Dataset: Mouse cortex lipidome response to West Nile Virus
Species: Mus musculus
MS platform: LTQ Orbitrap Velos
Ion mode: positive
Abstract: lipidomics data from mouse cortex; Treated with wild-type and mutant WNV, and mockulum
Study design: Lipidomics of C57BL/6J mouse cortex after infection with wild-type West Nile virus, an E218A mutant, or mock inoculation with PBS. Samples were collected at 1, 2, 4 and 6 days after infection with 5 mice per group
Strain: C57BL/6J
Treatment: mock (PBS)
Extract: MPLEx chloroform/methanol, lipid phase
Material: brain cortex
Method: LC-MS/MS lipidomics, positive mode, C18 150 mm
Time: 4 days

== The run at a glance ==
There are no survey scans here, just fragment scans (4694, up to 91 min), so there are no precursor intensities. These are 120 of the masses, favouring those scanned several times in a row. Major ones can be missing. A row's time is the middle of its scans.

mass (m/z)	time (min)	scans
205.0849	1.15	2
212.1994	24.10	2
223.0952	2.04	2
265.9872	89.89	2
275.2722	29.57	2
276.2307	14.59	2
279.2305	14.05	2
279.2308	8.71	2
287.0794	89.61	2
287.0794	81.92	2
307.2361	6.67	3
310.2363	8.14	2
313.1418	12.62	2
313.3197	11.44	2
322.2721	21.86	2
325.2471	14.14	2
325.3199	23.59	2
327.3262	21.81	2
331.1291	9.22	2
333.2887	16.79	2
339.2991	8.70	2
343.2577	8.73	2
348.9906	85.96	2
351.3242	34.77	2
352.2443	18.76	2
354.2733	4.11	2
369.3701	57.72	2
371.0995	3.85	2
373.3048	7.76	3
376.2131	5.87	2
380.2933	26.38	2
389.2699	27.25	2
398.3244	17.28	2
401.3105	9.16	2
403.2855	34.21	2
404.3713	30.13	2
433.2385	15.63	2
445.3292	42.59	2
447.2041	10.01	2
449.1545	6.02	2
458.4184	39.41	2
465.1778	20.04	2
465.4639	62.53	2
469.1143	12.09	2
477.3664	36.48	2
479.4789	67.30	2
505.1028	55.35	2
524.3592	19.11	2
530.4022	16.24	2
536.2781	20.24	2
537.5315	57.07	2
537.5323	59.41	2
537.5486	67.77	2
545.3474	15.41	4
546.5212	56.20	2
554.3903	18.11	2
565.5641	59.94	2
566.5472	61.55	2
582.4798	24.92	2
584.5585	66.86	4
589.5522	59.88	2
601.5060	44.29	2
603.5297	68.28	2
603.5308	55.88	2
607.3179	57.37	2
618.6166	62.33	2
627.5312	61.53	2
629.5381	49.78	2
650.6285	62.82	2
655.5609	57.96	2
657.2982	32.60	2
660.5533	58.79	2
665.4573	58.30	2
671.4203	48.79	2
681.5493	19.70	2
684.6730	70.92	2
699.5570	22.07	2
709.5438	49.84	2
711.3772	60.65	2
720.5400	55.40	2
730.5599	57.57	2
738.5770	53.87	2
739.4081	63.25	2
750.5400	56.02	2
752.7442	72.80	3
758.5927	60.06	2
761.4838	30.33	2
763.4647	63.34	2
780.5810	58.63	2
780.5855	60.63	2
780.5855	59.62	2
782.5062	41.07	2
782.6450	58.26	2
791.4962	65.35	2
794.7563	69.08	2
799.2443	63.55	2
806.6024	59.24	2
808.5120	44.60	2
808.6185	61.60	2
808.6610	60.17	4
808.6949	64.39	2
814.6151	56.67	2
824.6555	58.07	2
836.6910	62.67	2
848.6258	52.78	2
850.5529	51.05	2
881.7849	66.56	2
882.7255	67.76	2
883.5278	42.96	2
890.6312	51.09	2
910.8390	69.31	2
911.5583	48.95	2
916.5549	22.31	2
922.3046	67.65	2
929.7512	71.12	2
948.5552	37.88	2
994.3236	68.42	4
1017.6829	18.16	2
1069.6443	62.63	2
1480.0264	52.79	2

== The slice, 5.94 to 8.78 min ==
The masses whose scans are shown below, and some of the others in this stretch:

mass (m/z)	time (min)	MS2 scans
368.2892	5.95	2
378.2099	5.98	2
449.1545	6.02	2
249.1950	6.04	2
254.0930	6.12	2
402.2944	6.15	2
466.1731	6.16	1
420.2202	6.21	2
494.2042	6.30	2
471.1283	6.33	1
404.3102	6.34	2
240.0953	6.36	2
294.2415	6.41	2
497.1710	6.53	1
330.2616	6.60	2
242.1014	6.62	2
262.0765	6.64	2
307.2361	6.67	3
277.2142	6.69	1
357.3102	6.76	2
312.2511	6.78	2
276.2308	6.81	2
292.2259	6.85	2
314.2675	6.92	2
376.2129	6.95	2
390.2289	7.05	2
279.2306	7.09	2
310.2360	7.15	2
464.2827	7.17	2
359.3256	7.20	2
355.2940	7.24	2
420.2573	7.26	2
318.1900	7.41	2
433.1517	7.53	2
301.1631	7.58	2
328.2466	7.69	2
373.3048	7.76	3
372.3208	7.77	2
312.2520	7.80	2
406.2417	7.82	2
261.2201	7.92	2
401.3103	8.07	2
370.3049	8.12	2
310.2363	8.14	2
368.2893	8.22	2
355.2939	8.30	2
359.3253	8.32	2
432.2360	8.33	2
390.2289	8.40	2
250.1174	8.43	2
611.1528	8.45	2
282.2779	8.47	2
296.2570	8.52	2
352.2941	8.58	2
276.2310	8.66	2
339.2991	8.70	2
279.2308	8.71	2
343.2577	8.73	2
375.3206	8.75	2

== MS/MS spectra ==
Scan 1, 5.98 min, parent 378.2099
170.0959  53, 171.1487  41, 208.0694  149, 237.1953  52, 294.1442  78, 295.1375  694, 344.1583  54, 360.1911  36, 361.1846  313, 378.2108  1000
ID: Neutral losses: NH3 to 361.1846. Fragments with one fitting formula: 171.1487 C9H19N2O+, 170.0959 C12H12N+. Tentative formulas, best first: C16H29N5NaO4+ 0.14. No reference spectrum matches.

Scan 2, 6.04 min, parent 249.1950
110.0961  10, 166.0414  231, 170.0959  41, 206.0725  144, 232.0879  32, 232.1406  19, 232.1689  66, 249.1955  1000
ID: Neutral losses: NH3 to 232.1689. Formula: undetermined. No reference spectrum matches.

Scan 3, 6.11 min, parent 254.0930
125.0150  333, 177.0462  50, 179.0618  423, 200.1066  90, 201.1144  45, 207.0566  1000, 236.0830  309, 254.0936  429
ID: Tentatively 2-(2-chlorophenyl)-2-[hydroxy(methyl)amino]cyclohexan-1-one, CN(O)C1(c2ccccc2Cl)CCCCC1=O (C13H16ClNO2, [M+H]+). Likely class: Benzene and substituted derivatives.
Fragment ions: m/z 254.0936 precursor | m/z 236.0830 C13H15ClNO+ (H2O lost) | m/z 207.0566 C12H12ClO+ (CH5NO lost) | m/z 200.1066 C13H14NO+ | m/z 179.0618 C11H12Cl+ (C2H5NO2 lost) | m/z 177.0462 C11H10Cl+ (C2H7NO2 lost) | m/z 125.0150 C7H6Cl+
Chance of each structure for C13H16ClNO2 [M+H]+: 0.56 2-(2-chlorophenyl)-2-[hydroxy(methyl)amino]cyclohexan-1-one, CN(O)C1(c2ccccc2Cl)CCCCC1=O | 0.14 Cyclohexanone, 2-(2-chlorophenyl)-6-hydroxy-2-(methylamino), CNC1(c2ccccc2Cl)CCCC(O)C1=O | 0.30 other

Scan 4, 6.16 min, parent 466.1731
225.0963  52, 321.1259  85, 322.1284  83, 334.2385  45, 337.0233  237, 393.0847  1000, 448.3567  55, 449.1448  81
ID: Formula: undetermined. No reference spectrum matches.

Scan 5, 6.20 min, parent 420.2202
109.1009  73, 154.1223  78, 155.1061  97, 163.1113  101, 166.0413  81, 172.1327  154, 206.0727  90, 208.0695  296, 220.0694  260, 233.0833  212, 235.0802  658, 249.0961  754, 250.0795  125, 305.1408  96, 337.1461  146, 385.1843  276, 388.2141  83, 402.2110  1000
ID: Neutral losses: H2O to 402.2110, H2O + NH3 to 385.1843. Fragments with one fitting formula: 172.1327 C9H18NO2+, 163.1113 C11H15O+, 155.1061 C9H15O2+, 154.1223 C9H16NO+, 109.1009 C8H13+. Formula: undetermined. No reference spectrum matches.

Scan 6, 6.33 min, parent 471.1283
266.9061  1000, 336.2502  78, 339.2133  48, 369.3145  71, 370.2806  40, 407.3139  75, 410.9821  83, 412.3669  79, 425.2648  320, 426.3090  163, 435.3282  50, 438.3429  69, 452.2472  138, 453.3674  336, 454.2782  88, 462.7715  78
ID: Tentative composition C19H30NaO8P2+. This ion alone may not settle the call.

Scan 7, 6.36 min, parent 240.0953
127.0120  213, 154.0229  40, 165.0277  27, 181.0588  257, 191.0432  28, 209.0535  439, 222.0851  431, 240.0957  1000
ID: Neutral losses: H2O to 222.0851, CH5N to 209.0535. Formula: undetermined. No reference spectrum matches.

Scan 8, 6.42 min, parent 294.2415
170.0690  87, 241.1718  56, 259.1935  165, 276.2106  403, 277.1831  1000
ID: Tentative composition C18H32NO2+. A better scan would help confirm this. Some main peaks are unassigned, so the spectrum may be mixed.

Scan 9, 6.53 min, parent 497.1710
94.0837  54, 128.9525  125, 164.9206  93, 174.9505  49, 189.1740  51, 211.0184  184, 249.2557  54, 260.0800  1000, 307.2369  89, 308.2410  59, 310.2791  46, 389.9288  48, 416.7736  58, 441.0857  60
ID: Likely Ketamine, CNC1(c2ccccc2Cl)CCCCC1=O (C13H16ClNO, [2M+Na]+). This ion alone may not settle the call.
Fragment ions: m/z 307.2369 C18H31N2O2+ | m/z 260.0800 C13H16ClNNaO+ | m/z 211.0184 C13H6ClN+•

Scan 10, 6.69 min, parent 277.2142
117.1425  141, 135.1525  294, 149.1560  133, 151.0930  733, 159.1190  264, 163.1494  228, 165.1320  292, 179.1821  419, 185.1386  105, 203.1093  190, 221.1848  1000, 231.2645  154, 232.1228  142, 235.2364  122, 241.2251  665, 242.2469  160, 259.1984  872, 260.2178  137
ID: Tentative composition C18H29O2+. A better scan would help confirm this. Some main peaks are unassigned, so the spectrum may be mixed.

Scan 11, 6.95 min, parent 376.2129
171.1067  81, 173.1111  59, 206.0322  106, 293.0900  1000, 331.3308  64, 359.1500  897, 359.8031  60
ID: Tentative composition C21H31ClN3O+. A better scan would help confirm this. Some main peaks are unassigned, so the spectrum may be mixed.

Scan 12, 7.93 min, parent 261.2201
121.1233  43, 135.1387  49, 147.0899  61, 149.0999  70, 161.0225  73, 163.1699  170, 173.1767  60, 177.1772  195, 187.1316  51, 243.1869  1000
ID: The ion is C18H29O+. A better scan would help confirm this. Some main peaks are unassigned, so the spectrum may be mixed.

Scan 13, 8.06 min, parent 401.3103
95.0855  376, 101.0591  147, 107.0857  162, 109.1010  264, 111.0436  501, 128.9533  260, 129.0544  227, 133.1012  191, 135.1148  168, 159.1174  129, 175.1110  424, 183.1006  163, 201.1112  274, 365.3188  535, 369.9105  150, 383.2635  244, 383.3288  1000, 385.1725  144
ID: Fragments with one fitting formula: 133.1012 C10H13+, 129.0544 C6H9O3+, 111.0436 C6H7O2+, 109.1010 C8H13+, 107.0857 C8H11+, 95.0855 C7H11+. Formula: undetermined. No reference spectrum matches.

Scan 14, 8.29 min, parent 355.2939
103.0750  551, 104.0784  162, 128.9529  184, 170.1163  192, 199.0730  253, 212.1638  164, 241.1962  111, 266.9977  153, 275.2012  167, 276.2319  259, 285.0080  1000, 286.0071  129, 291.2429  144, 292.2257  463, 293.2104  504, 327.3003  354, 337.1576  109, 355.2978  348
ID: Likely siloxane background ion.

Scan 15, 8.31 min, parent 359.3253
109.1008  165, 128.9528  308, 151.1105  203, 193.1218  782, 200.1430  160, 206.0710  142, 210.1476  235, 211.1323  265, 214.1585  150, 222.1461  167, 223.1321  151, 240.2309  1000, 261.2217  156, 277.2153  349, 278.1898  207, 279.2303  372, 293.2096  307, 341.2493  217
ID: Fragments with one fitting formula: 109.1008 C8H13+. Formula: undetermined. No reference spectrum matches.

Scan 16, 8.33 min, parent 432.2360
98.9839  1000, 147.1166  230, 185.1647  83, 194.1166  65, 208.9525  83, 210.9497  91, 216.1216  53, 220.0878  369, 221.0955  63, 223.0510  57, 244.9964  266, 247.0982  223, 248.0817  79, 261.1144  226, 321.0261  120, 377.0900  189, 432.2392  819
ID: Tentative composition C24H34NO6+. A better scan would help confirm this.

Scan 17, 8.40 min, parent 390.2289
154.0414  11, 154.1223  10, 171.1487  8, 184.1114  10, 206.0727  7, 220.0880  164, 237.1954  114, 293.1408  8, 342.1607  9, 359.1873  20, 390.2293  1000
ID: Neutral losses: CH5N to 359.1873. Fragments with one fitting formula: 154.1223 C9H16NO+. Tentative formulas, best first: C22H33ClN3O+ 0.28. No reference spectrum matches.

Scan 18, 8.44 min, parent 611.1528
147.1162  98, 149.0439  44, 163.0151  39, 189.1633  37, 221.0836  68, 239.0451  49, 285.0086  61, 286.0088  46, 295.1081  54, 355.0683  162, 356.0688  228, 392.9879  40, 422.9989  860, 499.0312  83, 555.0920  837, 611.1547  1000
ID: Neutral losses: C4H8 to 555.0920. Fragments with one fitting formula: 147.1162 C11H15+. Formula: undetermined. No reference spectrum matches.

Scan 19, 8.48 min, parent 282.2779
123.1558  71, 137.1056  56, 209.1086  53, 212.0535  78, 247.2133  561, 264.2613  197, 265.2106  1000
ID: Tentative composition C18H36NO+. A better scan would help confirm this. Some main peaks are unassigned, so the spectrum may be mixed.

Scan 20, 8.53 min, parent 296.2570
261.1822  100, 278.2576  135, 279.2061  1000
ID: Tentative composition C18H34NO2+. Some main peaks are unassigned, so the spectrum may be mixed.

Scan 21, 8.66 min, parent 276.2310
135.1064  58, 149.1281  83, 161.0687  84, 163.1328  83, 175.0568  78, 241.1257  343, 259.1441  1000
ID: The ion is C18H30NO+. A better scan would help confirm this. Some main peaks are unassigned, so the spectrum may be mixed.

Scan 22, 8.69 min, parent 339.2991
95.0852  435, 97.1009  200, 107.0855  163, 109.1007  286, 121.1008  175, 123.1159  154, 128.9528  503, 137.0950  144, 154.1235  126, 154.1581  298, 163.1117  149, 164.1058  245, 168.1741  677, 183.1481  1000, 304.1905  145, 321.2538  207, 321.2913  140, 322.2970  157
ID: Tentative composition C20H39N2O2+. A better scan would help confirm this.
Fragment ions: m/z 183.1481 C10H19N2O+ | m/z 168.1741 C11H22N+ | m/z 164.1058 C10H14NO+ | m/z 163.1117 C11H15O+ | m/z 154.1581 C10H20N+ | m/z 137.0950 C9H13O+ | m/z 123.1159 C9H15+ | m/z 121.1008 C9H13+ | m/z 109.1007 C8H13+ | m/z 107.0855 C8H11+ | m/z 97.1009 C7H13+ | m/z 95.0852 C7H11+
Chance of each structure for C20H35NO2 [M+NH4]+: 0.19 rosiptor, C=C1CCC2C(CN)C(C3(C)CCC(O)CC3CO)CCC12C | 0.04 N-hydroxyicosa-8,11,14-trienamide, CCCCCC=CCC=CCC=CCCCCCCC(=O)NO | 0.77 other

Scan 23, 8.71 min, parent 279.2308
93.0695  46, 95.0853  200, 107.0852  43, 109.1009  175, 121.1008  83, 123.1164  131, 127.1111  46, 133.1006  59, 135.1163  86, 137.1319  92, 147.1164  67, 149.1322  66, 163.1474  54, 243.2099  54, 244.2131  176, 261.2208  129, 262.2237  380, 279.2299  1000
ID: The ion is C18H31O2+.
Fragment ions: m/z 279.2299 precursor | m/z 261.2208 C18H29O+ (H2O lost) | m/z 243.2099 C18H27+ (2 H2O lost) | m/z 163.1474 C12H19+ | m/z 149.1322 C11H17+ | m/z 147.1164 C11H15+ | m/z 137.1319 C10H17+ | m/z 135.1163 C10H15+ | m/z 133.1006 C10H13+ | m/z 127.1111 C8H15O+ | m/z 123.1164 C9H15+ | m/z 121.1008 C9H13+ | m/z 109.1009 C8H13+ | m/z 107.0852 C8H11+ | m/z 95.0853 C7H11+ | m/z 93.0695 C7H9+

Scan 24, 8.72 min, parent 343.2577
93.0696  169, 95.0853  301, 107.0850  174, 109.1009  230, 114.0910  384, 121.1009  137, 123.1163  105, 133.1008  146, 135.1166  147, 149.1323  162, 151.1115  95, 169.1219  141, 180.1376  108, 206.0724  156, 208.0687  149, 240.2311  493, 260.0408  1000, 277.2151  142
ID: Fragments with one fitting formula: 169.1219 C10H17O2+, 151.1115 C10H15O+, 149.1323 C11H17+, 135.1166 C10H15+, 133.1008 C10H13+, 123.1163 C9H15+, 121.1009 C9H13+, 114.0910 C6H12NO+, 109.1009 C8H13+, 107.0850 C8H11+, 95.0853 C7H11+, 93.0696 C7H9+. Formula: undetermined. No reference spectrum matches.

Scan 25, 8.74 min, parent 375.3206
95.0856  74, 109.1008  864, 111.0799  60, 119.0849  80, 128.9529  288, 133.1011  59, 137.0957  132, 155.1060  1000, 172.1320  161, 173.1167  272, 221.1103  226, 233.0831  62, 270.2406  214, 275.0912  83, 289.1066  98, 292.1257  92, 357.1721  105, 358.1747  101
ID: Fragments with one fitting formula: 173.1167 C9H17O3+, 155.1060 C9H15O2+, 137.0957 C9H13O+, 133.1011 C10H13+, 119.0849 C9H11+, 109.1008 C8H13+, 95.0856 C7H11+. Tentative formulas, best first: C20H43N2O4+ 0.10. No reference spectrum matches.

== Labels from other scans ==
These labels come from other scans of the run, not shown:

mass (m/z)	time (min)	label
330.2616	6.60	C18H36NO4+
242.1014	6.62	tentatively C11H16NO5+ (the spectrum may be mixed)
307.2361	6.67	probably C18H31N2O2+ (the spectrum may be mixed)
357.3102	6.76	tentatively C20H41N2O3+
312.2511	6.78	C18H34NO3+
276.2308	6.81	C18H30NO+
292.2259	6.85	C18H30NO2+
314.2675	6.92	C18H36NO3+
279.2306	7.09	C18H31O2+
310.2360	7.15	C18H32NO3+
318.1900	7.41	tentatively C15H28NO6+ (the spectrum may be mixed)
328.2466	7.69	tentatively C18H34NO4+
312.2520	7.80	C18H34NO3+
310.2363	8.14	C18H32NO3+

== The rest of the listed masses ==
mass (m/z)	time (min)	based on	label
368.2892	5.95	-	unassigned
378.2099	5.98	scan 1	unassigned
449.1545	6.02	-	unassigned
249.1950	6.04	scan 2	unassigned
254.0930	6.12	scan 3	tentatively 2-(2-chlorophenyl)-2-[hydroxy(methyl)amino]cyclohexan-1-one, C13H16ClNO2 [M+H]+
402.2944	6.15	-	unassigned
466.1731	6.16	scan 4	unassigned
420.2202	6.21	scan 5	unassigned
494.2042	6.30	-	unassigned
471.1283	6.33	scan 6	tentatively C19H30NaO8P2+
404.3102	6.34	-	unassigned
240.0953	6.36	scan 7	unassigned
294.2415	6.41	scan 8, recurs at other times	tentatively C18H32NO2+ (the spectrum may be mixed) (perhaps background, or a peak's tail)
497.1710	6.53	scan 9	likely Ketamine, C13H16ClNO [2M+Na]+
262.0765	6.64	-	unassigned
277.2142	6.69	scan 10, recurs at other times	tentatively C18H29O2+ (the spectrum may be mixed) (perhaps background, or a peak's tail)
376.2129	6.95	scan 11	tentatively C21H31ClN3O+ (the spectrum may be mixed)
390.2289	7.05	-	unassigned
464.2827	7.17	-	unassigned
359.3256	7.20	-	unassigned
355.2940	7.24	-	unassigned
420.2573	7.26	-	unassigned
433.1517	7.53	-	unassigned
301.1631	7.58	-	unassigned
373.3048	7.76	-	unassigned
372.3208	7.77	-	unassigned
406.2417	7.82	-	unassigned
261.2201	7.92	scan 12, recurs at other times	probably C18H29O+ (the spectrum may be mixed) (perhaps background, or a peak's tail)
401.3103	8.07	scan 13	unassigned
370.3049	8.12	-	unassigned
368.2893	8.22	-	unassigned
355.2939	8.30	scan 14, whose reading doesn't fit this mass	unassigned
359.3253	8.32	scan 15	unassigned
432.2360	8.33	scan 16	tentatively C24H34NO6+
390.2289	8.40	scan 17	unassigned
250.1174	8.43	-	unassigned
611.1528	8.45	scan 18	unassigned
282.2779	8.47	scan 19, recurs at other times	tentatively C18H36NO+ (the spectrum may be mixed) (perhaps background, or a peak's tail)
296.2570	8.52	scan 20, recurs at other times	tentatively C18H34NO2+ (the spectrum may be mixed) (perhaps background, or a peak's tail)
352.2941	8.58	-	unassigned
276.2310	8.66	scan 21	probably C18H30NO+ (the spectrum may be mixed)
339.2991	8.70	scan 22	tentatively C20H39N2O2+
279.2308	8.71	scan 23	C18H31O2+
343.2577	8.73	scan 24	unassigned
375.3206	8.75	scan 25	unassigned